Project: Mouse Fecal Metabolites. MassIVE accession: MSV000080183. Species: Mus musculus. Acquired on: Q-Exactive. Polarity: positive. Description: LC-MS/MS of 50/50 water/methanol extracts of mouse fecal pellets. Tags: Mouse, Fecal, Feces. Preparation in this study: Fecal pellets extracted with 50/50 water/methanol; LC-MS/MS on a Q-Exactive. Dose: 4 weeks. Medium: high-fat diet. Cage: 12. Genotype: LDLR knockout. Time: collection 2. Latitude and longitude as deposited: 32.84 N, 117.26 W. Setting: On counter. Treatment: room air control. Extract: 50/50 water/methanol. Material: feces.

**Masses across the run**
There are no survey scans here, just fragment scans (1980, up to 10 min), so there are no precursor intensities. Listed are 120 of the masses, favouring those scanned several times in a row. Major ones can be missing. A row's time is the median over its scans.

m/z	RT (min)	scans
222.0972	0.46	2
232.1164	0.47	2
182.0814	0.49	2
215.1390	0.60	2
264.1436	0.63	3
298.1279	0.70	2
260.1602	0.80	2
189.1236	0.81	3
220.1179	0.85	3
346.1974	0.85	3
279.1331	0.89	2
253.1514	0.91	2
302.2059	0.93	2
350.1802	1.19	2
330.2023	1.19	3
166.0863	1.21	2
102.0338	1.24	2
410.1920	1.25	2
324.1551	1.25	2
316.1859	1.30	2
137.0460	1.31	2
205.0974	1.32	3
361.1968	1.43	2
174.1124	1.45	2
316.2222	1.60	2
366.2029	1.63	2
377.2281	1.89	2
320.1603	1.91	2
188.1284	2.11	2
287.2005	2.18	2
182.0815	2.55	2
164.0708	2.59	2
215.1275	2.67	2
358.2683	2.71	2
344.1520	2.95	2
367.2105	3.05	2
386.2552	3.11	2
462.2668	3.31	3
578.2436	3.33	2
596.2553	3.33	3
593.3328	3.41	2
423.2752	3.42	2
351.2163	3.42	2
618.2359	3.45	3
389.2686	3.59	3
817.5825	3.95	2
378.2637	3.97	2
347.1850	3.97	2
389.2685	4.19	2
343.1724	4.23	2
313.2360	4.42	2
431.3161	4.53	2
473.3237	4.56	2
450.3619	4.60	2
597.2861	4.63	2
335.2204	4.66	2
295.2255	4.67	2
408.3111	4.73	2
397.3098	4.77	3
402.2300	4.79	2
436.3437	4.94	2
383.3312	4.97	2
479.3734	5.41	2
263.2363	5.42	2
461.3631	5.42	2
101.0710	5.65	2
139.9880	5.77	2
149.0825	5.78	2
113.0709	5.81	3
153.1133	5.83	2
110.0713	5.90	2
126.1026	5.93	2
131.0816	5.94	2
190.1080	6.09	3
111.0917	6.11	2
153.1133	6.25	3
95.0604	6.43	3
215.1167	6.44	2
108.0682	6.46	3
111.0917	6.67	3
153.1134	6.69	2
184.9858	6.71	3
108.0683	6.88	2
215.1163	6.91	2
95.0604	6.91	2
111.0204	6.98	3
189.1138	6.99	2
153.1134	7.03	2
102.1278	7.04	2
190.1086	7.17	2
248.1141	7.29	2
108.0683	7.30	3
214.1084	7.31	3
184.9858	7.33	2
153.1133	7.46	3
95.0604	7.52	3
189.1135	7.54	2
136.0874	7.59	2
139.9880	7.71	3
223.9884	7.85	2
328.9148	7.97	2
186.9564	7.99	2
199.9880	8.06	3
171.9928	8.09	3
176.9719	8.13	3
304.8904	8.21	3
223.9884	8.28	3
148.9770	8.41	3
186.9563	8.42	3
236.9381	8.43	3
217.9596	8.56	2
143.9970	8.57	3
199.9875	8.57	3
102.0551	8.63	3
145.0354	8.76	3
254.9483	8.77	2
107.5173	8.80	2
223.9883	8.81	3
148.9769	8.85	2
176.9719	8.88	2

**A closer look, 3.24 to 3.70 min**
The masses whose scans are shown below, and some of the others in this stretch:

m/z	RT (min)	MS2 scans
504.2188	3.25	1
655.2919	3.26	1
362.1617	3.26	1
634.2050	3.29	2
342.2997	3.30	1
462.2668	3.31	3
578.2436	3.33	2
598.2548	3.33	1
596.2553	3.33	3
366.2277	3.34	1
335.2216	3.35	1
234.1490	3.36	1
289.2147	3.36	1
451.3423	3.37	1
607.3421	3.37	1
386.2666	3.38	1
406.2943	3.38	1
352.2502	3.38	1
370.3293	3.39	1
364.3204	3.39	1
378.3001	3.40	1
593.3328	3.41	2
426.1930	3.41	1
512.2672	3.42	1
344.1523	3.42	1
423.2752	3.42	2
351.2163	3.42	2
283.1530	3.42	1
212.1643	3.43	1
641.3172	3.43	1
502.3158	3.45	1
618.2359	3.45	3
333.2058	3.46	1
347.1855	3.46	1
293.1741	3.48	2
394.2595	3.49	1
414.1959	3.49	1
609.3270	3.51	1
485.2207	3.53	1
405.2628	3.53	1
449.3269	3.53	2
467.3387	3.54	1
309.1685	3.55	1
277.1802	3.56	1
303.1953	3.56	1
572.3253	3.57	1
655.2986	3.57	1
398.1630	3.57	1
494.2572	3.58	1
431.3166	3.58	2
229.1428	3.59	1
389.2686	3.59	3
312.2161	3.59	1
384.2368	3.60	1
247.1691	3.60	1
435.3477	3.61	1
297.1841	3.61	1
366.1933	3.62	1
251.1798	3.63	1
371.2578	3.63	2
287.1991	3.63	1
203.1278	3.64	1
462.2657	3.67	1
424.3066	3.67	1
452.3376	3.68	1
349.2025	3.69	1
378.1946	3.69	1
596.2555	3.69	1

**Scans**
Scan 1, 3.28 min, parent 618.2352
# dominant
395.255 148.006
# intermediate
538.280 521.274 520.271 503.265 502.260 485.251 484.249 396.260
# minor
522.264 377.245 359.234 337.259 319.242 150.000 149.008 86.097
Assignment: Tentatively 3-Sulfocholyltaurine, CC(CCC(=O)NCCS(=O)(=O)O)C1CCC2C3C(O)CC4CC(OS(=O)(=O)O)CCC4(C)C3CC(O)C12C or a related isomer (C26H45NO10S2, [M+Na]+). (p = 0.52). Likely class: Steroids and steroid derivatives.
Candidates for C26H45NO10S2 [M+Na]+, with the chance of each: 3-Sulfocholyltaurine, CC(CCC(=O)NCCS(=O)(=O)O)C1CCC2C3C(O)CC4CC(OS(=O)(=O)O)CCC4(C)C3CC(O)C12C, p=14%; CC(CCC(=O)NCCS(=O)(=O)O)C1CCC2C3C(OS(=O)(=O)O)CC4CC(O)CCC4(C)C3CC(O)C12C, p=9%; CC(CCC(=O)NCCS(=O)(=O)O)C1CCC2C3C(OS(=O)(=O)O)C(O)C4CC(O)CCC4(C)C3CCC12C, p=7%; not listed, p=70%
Annotated peaks: 538.280 C26H45NNaO7S+ (loss of SO3); 520.271 C26H43NNaO6S+ (loss of H2O4S); 148.006 C4H6NO3S+; 86.097 C5H12N+

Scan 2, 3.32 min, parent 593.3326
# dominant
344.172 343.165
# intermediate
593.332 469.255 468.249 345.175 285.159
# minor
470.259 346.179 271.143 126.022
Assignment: Ion C33H45N4O6+, likely [M+H]+ of C33H44N4O6; structure open. (p = 0.74). Likely class: Tetrapyrroles and derivatives.
Candidates for C33H44N4O6 [M+H]+, with the chance of each: CCC1=C(C)C(Cc2[nH]c(C=C3N=C(CC4NC(=O)C(C)C4CC)C(C)=C3CCC(=O)O)c(CCC(=O)O)c2C)NC1=O (in silico), p=16%; not listed, p=84%
Annotated peaks: 593.332 precursor; 468.249 C26H34N3O5+; 344.172 C19H24N2O4+•; 343.165 C19H23N2O4+; 285.159 C17H21N2O2+

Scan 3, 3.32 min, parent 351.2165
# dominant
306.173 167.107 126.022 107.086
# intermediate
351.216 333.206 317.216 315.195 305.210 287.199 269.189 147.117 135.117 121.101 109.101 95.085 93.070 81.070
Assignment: Ion C20H31O5+, likely [M+H]+ of C20H30O5; structure open. (p = 0.75).
Annotated peaks: 351.216 precursor; 333.206 C20H29O4+ (loss of H2O); 315.195 C20H27O3+ (loss of 2 H2O); 305.210 C19H29O3+ (loss of CH2O2); 287.199 C19H27O2+ (loss of CH2O2 + H2O); 269.189 C19H25O+; 167.107 C10H15O2+; 147.117 C11H15+; 135.117 C10H15+; 121.101 C9H13+; 109.101 C8H13+; 107.086 C8H11+; 95.085 C7H11+; 93.070 C7H9+; 81.070 C6H9+

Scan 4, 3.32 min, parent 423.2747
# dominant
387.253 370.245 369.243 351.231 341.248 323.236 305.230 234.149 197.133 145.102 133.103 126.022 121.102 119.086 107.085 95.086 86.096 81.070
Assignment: Neutral losses: 2 H2O to 387.253, 3 H2O to 369.243. Small ions: 145.102 C11H13+, 121.102 C9H13+, 119.086 C9H11+, 107.085 C8H11+, 95.086 C7H11+, 86.096 C5H12N+, 81.070 C6H9+. No formula scored well. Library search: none.

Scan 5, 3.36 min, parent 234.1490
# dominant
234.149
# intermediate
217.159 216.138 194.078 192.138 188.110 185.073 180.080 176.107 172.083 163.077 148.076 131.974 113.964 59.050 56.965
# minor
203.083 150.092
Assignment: Ion formula C14H20NO2+; adduct and structure open.

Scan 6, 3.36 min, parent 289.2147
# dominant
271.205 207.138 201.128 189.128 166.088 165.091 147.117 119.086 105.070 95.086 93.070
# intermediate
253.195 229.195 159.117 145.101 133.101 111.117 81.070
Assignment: Ion formula probably C19H29O2+. This scan alone may not settle the call. (p = 0.68).
Annotated peaks: 271.205 C19H27O+ (loss of H2O); 253.195 C19H25+ (loss of 2 H2O); 229.195 C17H25+ (loss of C2H4O2); 207.138 C13H19O2+ (loss of C6H10); 201.128 C14H17O+ (loss of C5H12O); 189.128 C13H17O+; 165.091 C10H13O2+; 159.117 C12H15+; 147.117 C11H15+; 145.101 C11H13+; 133.101 C10H13+; 119.086 C9H11+; 111.117 C8H15+; 105.070 C8H9+; 95.086 C7H11+; 93.070 C7H9+; 81.070 C6H9+

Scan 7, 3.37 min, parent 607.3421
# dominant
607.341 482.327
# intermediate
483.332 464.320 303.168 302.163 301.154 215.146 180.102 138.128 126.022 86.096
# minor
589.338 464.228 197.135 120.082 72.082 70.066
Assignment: Small ions: 138.128 C9H16N+, 86.096 C5H12N+, 72.082 C4H10N+, 70.066 C4H8N+. No formula scored well. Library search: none.

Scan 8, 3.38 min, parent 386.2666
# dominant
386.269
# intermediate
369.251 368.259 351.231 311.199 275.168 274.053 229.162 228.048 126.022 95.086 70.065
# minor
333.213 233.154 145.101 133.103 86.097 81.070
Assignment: Ion formula probably C24H36NO3+. (p = 0.74).
Annotated peaks: 386.269 precursor; 368.259 C24H34NO2+ (loss of H2O); 351.231 C24H31O2+ (loss of H2O + NH3); 311.199 C21H27O2+ (loss of C3H9NO); 233.154 C15H21O2+; 145.101 C11H13+; 95.086 C7H11+; 86.097 C5H12N+; 81.070 C6H9+; 70.065 C4H8N+

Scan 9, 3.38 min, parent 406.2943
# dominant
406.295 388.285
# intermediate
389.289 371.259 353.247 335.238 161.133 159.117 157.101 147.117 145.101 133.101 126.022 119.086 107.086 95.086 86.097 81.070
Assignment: Ion formula C24H40NO4+; adduct and structure open. (p = 0.95). Likely class: Steroids and steroid derivatives. This scan alone may not settle the call.
Annotated peaks: 406.295 precursor; 388.285 C24H38NO3+ (loss of H2O); 371.259 C24H35O3+ (loss of H2O + NH3); 353.247 C24H33O2+ (loss of 2 H2O + NH3); 335.238 C24H31O+; 161.133 C12H17+; 159.117 C12H15+; 157.101 C12H13+; 147.117 C11H15+; 145.101 C11H13+; 133.101 C10H13+; 119.086 C9H11+; 107.086 C8H11+; 95.086 C7H11+; 86.097 C5H12N+; 81.070 C6H9+

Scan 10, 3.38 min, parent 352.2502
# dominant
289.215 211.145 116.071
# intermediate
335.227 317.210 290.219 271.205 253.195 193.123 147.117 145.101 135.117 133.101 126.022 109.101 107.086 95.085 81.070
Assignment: Ion formula probably C20H34NO4+. (p = 0.58).
Annotated peaks: 317.210 C20H29O3+ (loss of H2O + NH3); 289.215 C19H29O2+ (loss of CH5NO2); 271.205 C19H27O+; 253.195 C19H25+; 193.123 C12H17O2+; 147.117 C11H15+; 145.101 C11H13+; 135.117 C10H15+; 133.101 C10H13+; 109.101 C8H13+; 107.086 C8H11+; 95.085 C7H11+; 81.070 C6H9+

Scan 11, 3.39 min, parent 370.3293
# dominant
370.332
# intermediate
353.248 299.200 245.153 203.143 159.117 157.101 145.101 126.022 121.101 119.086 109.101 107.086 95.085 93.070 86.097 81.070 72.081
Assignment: Ion formula probably C22H44NO3+. (p = 0.59).
Annotated peaks: 370.332 precursor; 203.143 C14H19O+; 159.117 C12H15+; 157.101 C12H13+; 145.101 C11H13+; 121.101 C9H13+; 119.086 C9H11+; 109.101 C8H13+; 107.086 C8H11+; 95.085 C7H11+; 93.070 C7H9+; 86.097 C5H12N+; 81.070 C6H9+; 72.081 C4H10N+

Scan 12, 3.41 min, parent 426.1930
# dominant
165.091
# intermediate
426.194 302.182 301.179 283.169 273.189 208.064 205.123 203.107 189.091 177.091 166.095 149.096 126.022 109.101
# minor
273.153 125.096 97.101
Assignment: Ion C21H32NO6S+, likely [M+H]+ of C21H31NO6S; structure open. (p = 0.83).
Annotated peaks: 426.194 precursor; 301.179 C19H25O3+; 283.169 C19H23O2+; 273.189 C15H29O2S+; 273.153 C14H25O3S+; 208.064 C7H14NO4S+; 205.123 C13H17O2+; 203.107 C13H15O2+; 189.091 C12H13O2+; 177.091 C11H13O2+; 165.091 C10H13O2+; 149.096 C10H13O+; 126.022 C2H8NO3S+; 125.096 C8H13O+; 109.101 C8H13+; 97.101 C7H13+

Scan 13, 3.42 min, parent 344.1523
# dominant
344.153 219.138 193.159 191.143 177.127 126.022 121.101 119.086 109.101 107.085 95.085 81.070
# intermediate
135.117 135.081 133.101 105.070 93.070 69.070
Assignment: Ion formula probably C16H26NO5S+. This scan alone may not settle the call. (p = 0.76).
Annotated peaks: 344.153 precursor; 219.138 C14H19O2+; 193.159 C13H21O+; 191.143 C13H19O+; 177.127 C12H17O+; 135.117 C10H15+; 135.081 C9H11O+; 133.101 C10H13+; 126.022 C2H8NO3S+; 121.101 C9H13+; 119.086 C9H11+; 109.101 C8H13+; 107.085 C8H11+; 105.070 C8H9+; 95.085 C7H11+; 93.070 C7H9+; 81.070 C6H9+; 69.070 C5H9+

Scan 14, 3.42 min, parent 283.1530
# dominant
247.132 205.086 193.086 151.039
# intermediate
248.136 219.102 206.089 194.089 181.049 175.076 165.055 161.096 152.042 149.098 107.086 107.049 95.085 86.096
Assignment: Ion C15H23O5+, likely [M+H]+ of C15H22O5; structure open. (p = 0.86).
Annotated peaks: 247.132 C15H19O3+ (loss of 2 H2O); 219.102 C13H15O3+; 205.086 C12H13O3+; 193.086 C11H13O3+ (loss of C4H10O2); 181.049 C9H9O4+; 165.055 C9H9O3+; 161.096 C11H13O+; 151.039 C8H7O3+; 107.086 C8H11+; 107.049 C7H7O+; 95.085 C7H11+

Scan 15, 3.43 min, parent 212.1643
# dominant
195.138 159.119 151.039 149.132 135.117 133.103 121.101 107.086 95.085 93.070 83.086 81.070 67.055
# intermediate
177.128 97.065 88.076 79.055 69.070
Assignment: Ion C12H22NO2+, likely [M+H]+ of C12H21NO2; structure open. (p = 0.77).
Annotated peaks: 195.138 C12H19O2+ (loss of NH3); 177.128 C12H17O+ (loss of H2O + NH3); 149.132 C11H17+ (loss of CH5NO2); 135.117 C10H15+ (loss of C2H7NO2); 121.101 C9H13+ (loss of C3H9NO2); 107.086 C8H11+; 97.065 C6H9O+; 95.085 C7H11+; 93.070 C7H9+; 88.076 C4H10NO+; 83.086 C6H11+; 81.070 C6H9+; 79.055 C6H7+; 69.070 C5H9+; 67.055 C5H7+

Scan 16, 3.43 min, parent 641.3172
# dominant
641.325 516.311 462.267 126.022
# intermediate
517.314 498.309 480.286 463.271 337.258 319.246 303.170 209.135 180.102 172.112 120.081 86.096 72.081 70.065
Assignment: Small ions: 172.112 C12H14N+, 120.081 C8H10N+, 86.096 C5H12N+, 72.081 C4H10N+, 70.065 C4H8N+. No formula scored well. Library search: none.

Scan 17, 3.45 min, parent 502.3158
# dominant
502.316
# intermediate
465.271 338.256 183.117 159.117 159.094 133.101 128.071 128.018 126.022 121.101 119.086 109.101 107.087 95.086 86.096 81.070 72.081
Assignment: Ion formula C29H44NO6+; adduct and structure open. (p = 0.90).
Annotated peaks: 502.316 precursor; 183.117 C14H15+; 159.117 C12H15+; 133.101 C10H13+; 128.071 C6H10NO2+; 121.101 C9H13+; 119.086 C9H11+; 109.101 C8H13+; 95.086 C7H11+; 86.096 C5H12N+; 81.070 C6H9+; 72.081 C4H10N+

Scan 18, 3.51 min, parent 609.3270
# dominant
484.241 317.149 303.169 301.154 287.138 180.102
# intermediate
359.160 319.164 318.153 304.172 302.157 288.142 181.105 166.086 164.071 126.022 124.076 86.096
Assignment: Ion C33H45N4O7+, likely [M+H]+ of C33H44N4O7; structure open. (p = 0.83).
Candidates for C33H44N4O7 [M+H]+, with the chance of each: CCC1=C(C)C(Cc2[nH]c(Cc3[nH]c(CC4NC(=O)C(C)=C4CCO)c(C)c3CCC(=O)O)c(CCC(=O)O)c2C)NC1=O, p=10%; not listed, p=90%
Annotated peaks: 359.160 C19H23N2O5+; 319.164 C17H23N2O4+; 317.149 C17H21N2O4+; 303.169 C17H23N2O3+; 301.154 C17H21N2O3+; 287.138 C16H19N2O3+; 180.102 C10H14NO2+; 166.086 C9H12NO2+; 164.071 C9H10NO2+; 124.076 C7H10NO+; 86.096 C5H12N+

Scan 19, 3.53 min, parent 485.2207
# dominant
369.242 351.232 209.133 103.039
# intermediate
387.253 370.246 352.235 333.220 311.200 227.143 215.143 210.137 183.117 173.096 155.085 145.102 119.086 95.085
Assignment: Ion C24H37O8S+, likely [M+H]+ of C24H36O8S; structure open. (p = 0.87). Likely class: Steroids and steroid derivatives.
Annotated peaks: 387.253 C24H35O4+ (loss of H2O4S); 311.200 C21H27O2+; 227.143 C16H19O+; 215.143 C15H19O+; 209.133 C16H17+; 183.117 C14H15+; 173.096 C12H13O+; 155.085 C12H11+; 145.102 C11H13+; 119.086 C9H11+; 103.039 C4H7O3+; 95.085 C7H11+

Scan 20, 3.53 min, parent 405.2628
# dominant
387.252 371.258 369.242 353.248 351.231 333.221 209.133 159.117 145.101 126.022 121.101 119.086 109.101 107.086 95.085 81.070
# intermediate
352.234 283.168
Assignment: Ion formula C24H37O5+; adduct and structure open. (p = 1.00). Likely class: Steroids and steroid derivatives.
Annotated peaks: 387.252 C24H35O4+ (loss of H2O); 369.242 C24H33O3+ (loss of 2 H2O); 351.231 C24H31O2+ (loss of 3 H2O); 333.221 C24H29O+; 209.133 C16H17+; 159.117 C12H15+; 145.101 C11H13+; 121.101 C9H13+; 119.086 C9H11+; 109.101 C8H13+; 107.086 C8H11+; 95.085 C7H11+; 81.070 C6H9+

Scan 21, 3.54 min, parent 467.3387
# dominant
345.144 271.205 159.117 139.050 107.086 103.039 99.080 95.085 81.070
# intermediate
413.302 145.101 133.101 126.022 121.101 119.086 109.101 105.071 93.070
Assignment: Small ions: 159.117 C12H15+, 145.101 C11H13+, 133.101 C10H13+, 121.101 C9H13+, 119.086 C9H11+, 109.101 C8H13+, 107.086 C8H11+, 105.071 C8H9+, 103.039 C4H7O3+, 95.085 C7H11+, 93.070 C7H9+, 81.070 C6H9+. No formula scored well. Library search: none.

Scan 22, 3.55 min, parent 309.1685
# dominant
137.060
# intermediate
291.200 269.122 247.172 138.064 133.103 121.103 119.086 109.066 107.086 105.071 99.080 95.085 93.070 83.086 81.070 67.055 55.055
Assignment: Ion formula probably C17H25O5+. Another ion of the same compound would help confirm this. (p = 0.87).
Annotated peaks: 137.060 C8H9O2+; 119.086 C9H11+; 107.086 C8H11+; 99.080 C6H11O+; 95.085 C7H11+; 93.070 C7H9+; 83.086 C6H11+; 81.070 C6H9+; 67.055 C5H7+; 55.055 C4H7+

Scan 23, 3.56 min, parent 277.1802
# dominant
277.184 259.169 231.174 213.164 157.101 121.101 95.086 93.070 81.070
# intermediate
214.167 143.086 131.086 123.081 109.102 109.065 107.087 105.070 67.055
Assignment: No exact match. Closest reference: a known compound, C=C1CCC2C(C)(C(=O)O)CCCC2(C)C1CCC(=CCO)CO ([M+H-H2O]+ 319.2268), shifted by -42.0470 (-C3H6). That gives C17H25O3+. The formula is firmer than the structure.
Annotated peaks: 259.169 C17H23O2+ (loss of H2O); 231.174 C16H23O+ (loss of CH2O2); 213.164 C16H21+ (loss of CH2O2 + H2O); 157.101 C12H13+; 143.086 C11H11+; 131.086 C10H11+; 123.081 C8H11O+; 121.101 C9H13+; 109.065 C7H9O+; 105.070 C8H9+; 95.086 C7H11+; 93.070 C7H9+; 81.070 C6H9+; 67.055 C5H7+

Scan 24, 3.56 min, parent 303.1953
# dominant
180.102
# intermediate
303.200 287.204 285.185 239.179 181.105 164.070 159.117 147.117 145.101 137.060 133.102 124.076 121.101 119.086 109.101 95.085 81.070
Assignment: Ion formula probably C19H27O3+. Some main peaks are unassigned, so the spectrum may be mixed.

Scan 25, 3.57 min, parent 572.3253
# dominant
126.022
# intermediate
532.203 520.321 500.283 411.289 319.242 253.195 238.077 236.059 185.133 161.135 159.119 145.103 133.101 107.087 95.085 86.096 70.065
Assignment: Ion C29H50NO8S+, likely [M+H]+ of C29H49NO8S; structure open. (p = 0.73). Likely class: Steroids and steroid derivatives.
Annotated peaks: 500.283 C29H42NO4S+; 411.289 C27H39O3+; 253.195 C19H25+; 236.059 C8H14NO5S+; 185.133 C14H17+; 133.101 C10H13+; 126.022 C2H8NO3S+; 95.085 C7H11+; 86.096 C5H12N+; 70.065 C4H8N+

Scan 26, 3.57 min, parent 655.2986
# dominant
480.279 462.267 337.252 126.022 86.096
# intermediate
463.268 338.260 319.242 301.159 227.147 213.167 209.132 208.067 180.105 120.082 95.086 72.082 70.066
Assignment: Small ions: 95.086 C7H11+, 86.096 C5H12N+, 72.082 C4H10N+, 70.066 C4H8N+. No formula scored well. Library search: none.

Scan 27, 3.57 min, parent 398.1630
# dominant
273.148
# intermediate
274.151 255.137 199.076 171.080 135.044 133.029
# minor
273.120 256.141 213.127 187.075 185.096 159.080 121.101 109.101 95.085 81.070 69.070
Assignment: Ion formula C19H28NO6S+; adduct and structure open. (p = 0.91).
Annotated peaks: 273.148 C17H21O3+; 255.137 C17H19O2+; 213.127 C15H17O+; 199.076 C13H11O2+; 187.075 C12H11O2+; 185.096 C13H13O+; 171.080 C12H11O+; 135.044 C8H7O2+; 133.029 C8H5O2+

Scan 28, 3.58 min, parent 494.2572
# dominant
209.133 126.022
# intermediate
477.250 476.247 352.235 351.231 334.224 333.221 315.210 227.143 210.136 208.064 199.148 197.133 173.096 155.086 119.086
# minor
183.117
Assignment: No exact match. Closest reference: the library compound, CC(CCC(=O)NCCS(=O)(=O)O)C1CCC2C3C=CC4CC(=O)CCC4(C)C3CC(O)C12C ([M+H]+ 496.2727), shifted by -2.0157 (-H2). Ion C26H40NO6S+, neutral C26H39NO6S. The link is tentative.
Annotated peaks: 476.247 C26H38NO5S+ (loss of H2O); 351.231 C24H31O2+; 333.221 C24H29O+; 315.210 C24H27+; 227.143 C16H19O+; 209.133 C16H17+; 208.064 C7H14NO4S+; 199.148 C15H19+; 197.133 C15H17+; 183.117 C14H15+; 173.096 C12H13O+; 155.086 C12H11+; 126.022 C2H8NO3S+; 119.086 C9H11+

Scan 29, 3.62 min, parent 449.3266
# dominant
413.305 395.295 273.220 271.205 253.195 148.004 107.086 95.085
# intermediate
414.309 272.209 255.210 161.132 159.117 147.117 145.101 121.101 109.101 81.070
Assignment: Level 3: related to the [M+H-2H2O]+ ion of 5beta-Bufol, CC(CCCC(C)(O)CO)C1CCC2C3C(O)CC4CC(O)CCC4(C)C3CC(O)C12C, with +O2 (+31.9898 Da). That gives C27H45O5+. The link is tentative.
Annotated peaks: 413.305 C27H41O3+ (loss of 2 H2O); 395.295 C27H39O2+ (loss of 3 H2O); 273.220 C19H29O+; 271.205 C19H27O+; 255.210 C19H27+; 161.132 C12H17+; 159.117 C12H15+; 147.117 C11H15+; 145.101 C11H13+; 121.101 C9H13+; 109.101 C8H13+; 107.086 C8H11+; 95.085 C7H11+

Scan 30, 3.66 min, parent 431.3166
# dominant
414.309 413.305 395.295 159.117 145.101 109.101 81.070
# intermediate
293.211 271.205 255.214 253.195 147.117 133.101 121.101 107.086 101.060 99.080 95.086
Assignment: Ion formula C27H43O4+; adduct and structure open. (p = 1.00). Likely class: Steroids and steroid derivatives.
Annotated peaks: 413.305 C27H41O3+ (loss of H2O); 395.295 C27H39O2+ (loss of 2 H2O); 293.211 C18H29O3+; 271.205 C19H27O+; 253.195 C19H25+; 159.117 C12H15+; 147.117 C11H15+; 145.101 C11H13+; 133.101 C10H13+; 121.101 C9H13+; 109.101 C8H13+; 107.086 C8H11+; 101.060 C5H9O2+; 99.080 C6H11O+; 95.086 C7H11+; 81.070 C6H9+

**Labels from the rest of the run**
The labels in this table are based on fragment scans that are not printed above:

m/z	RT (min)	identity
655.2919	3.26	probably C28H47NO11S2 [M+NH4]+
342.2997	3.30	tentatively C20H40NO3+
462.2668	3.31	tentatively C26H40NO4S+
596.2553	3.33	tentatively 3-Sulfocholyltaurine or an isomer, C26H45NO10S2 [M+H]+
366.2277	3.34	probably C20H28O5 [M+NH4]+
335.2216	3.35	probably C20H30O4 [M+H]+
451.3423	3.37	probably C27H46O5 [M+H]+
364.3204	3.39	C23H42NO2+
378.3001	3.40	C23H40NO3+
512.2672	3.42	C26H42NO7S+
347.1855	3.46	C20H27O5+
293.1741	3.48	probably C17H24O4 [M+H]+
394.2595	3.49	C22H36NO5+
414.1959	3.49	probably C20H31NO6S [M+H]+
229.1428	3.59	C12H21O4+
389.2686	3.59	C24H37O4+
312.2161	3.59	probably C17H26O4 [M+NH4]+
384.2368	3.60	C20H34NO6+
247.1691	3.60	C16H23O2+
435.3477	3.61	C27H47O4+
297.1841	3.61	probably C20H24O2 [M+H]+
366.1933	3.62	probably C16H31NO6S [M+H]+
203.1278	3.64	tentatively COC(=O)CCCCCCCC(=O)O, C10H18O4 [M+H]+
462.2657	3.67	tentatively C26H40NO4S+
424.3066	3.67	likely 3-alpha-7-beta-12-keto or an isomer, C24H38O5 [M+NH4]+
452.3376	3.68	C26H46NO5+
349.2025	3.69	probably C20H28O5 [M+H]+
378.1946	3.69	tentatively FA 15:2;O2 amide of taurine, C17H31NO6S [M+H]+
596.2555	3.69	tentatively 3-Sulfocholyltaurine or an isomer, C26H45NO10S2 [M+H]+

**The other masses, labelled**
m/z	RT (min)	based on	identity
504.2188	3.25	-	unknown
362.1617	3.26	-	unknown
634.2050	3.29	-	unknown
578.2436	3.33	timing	probably [M+H-H2O]+ of the molecule that gives 596.2553 (tentatively 3-Sulfocholyltaurine or an isomer)
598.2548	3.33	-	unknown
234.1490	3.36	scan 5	probably C14H20NO2+
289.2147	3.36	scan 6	tentatively C19H29O2+
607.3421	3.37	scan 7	unknown
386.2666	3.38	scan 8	tentatively C24H36NO3+
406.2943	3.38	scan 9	probably C24H40NO4+
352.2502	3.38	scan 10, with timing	probably [M+NH4]+ of the molecule that gives 335.2216 (C20H30O4)
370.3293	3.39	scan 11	tentatively C22H44NO3+
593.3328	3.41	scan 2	probably C33H44N4O6 [M+H]+
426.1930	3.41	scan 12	probably C21H31NO6S [M+H]+
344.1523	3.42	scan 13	tentatively C16H26NO5S+
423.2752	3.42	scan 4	unknown
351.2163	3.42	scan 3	probably C20H30O5 [M+H]+
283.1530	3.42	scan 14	probably C15H22O5 [M+H]+
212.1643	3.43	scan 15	probably C12H21NO2 [M+H]+
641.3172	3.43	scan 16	unknown
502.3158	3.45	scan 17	C29H44NO6+
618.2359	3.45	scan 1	tentatively 3-Sulfocholyltaurine or an isomer, C26H45NO10S2 [M+Na]+
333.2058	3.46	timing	probably [M+H-H2O]+ of the molecule that gives 351.2163 (C20H30O5)
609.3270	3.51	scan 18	probably C33H44N4O7 [M+H]+
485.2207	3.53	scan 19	probably C24H36O8S [M+H]+
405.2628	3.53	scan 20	C24H37O5+
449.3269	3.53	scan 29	C27H45O5+
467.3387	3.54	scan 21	unknown
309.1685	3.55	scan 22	tentatively C17H25O5+
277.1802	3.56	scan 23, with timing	probably [M+H-H2O]+ of the molecule that gives 312.2161 (C17H26O4)
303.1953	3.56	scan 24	tentatively C19H27O3+ (the spectrum may be mixed)
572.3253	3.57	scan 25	probably C29H49NO8S [M+H]+
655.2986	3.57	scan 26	unknown
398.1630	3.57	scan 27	C19H28NO6S+
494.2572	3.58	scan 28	probably C26H39NO6S [M+H]+
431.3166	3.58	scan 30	C27H43O4+
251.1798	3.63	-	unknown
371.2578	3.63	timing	probably [M+H-2H2O]+ of the molecule that gives 424.3066 (likely 3-alpha-7-beta-12-keto or an isomer)
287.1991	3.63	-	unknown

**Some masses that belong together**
- At 3.33 min, 2 masses probably come from one molecule, tentatively 3-Sulfocholyltaurine or an isomer (C26H45NO10S2): 596.2553 [M+H]+ and 578.2436 [M+H-H2O]+.
- At 3.35 min, 2 masses probably come from one molecule, C20H30O4: 335.2216 [M+H]+ and 352.2502 [M+NH4]+.
- At 3.42 min, 2 masses probably come from one molecule, C20H30O5: 351.2163 [M+H]+ and 333.2058 [M+H-H2O]+.
- At 3.59 min, 2 masses probably come from one molecule, C17H26O4: 312.2161 [M+NH4]+ and 277.1802 [M+H-H2O]+.
- At 3.67 min, 2 masses probably come from one molecule, likely 3-alpha-7-beta-12-keto or an isomer (C24H38O5): 424.3066 [M+NH4]+ and 371.2578 [M+H-2H2O]+.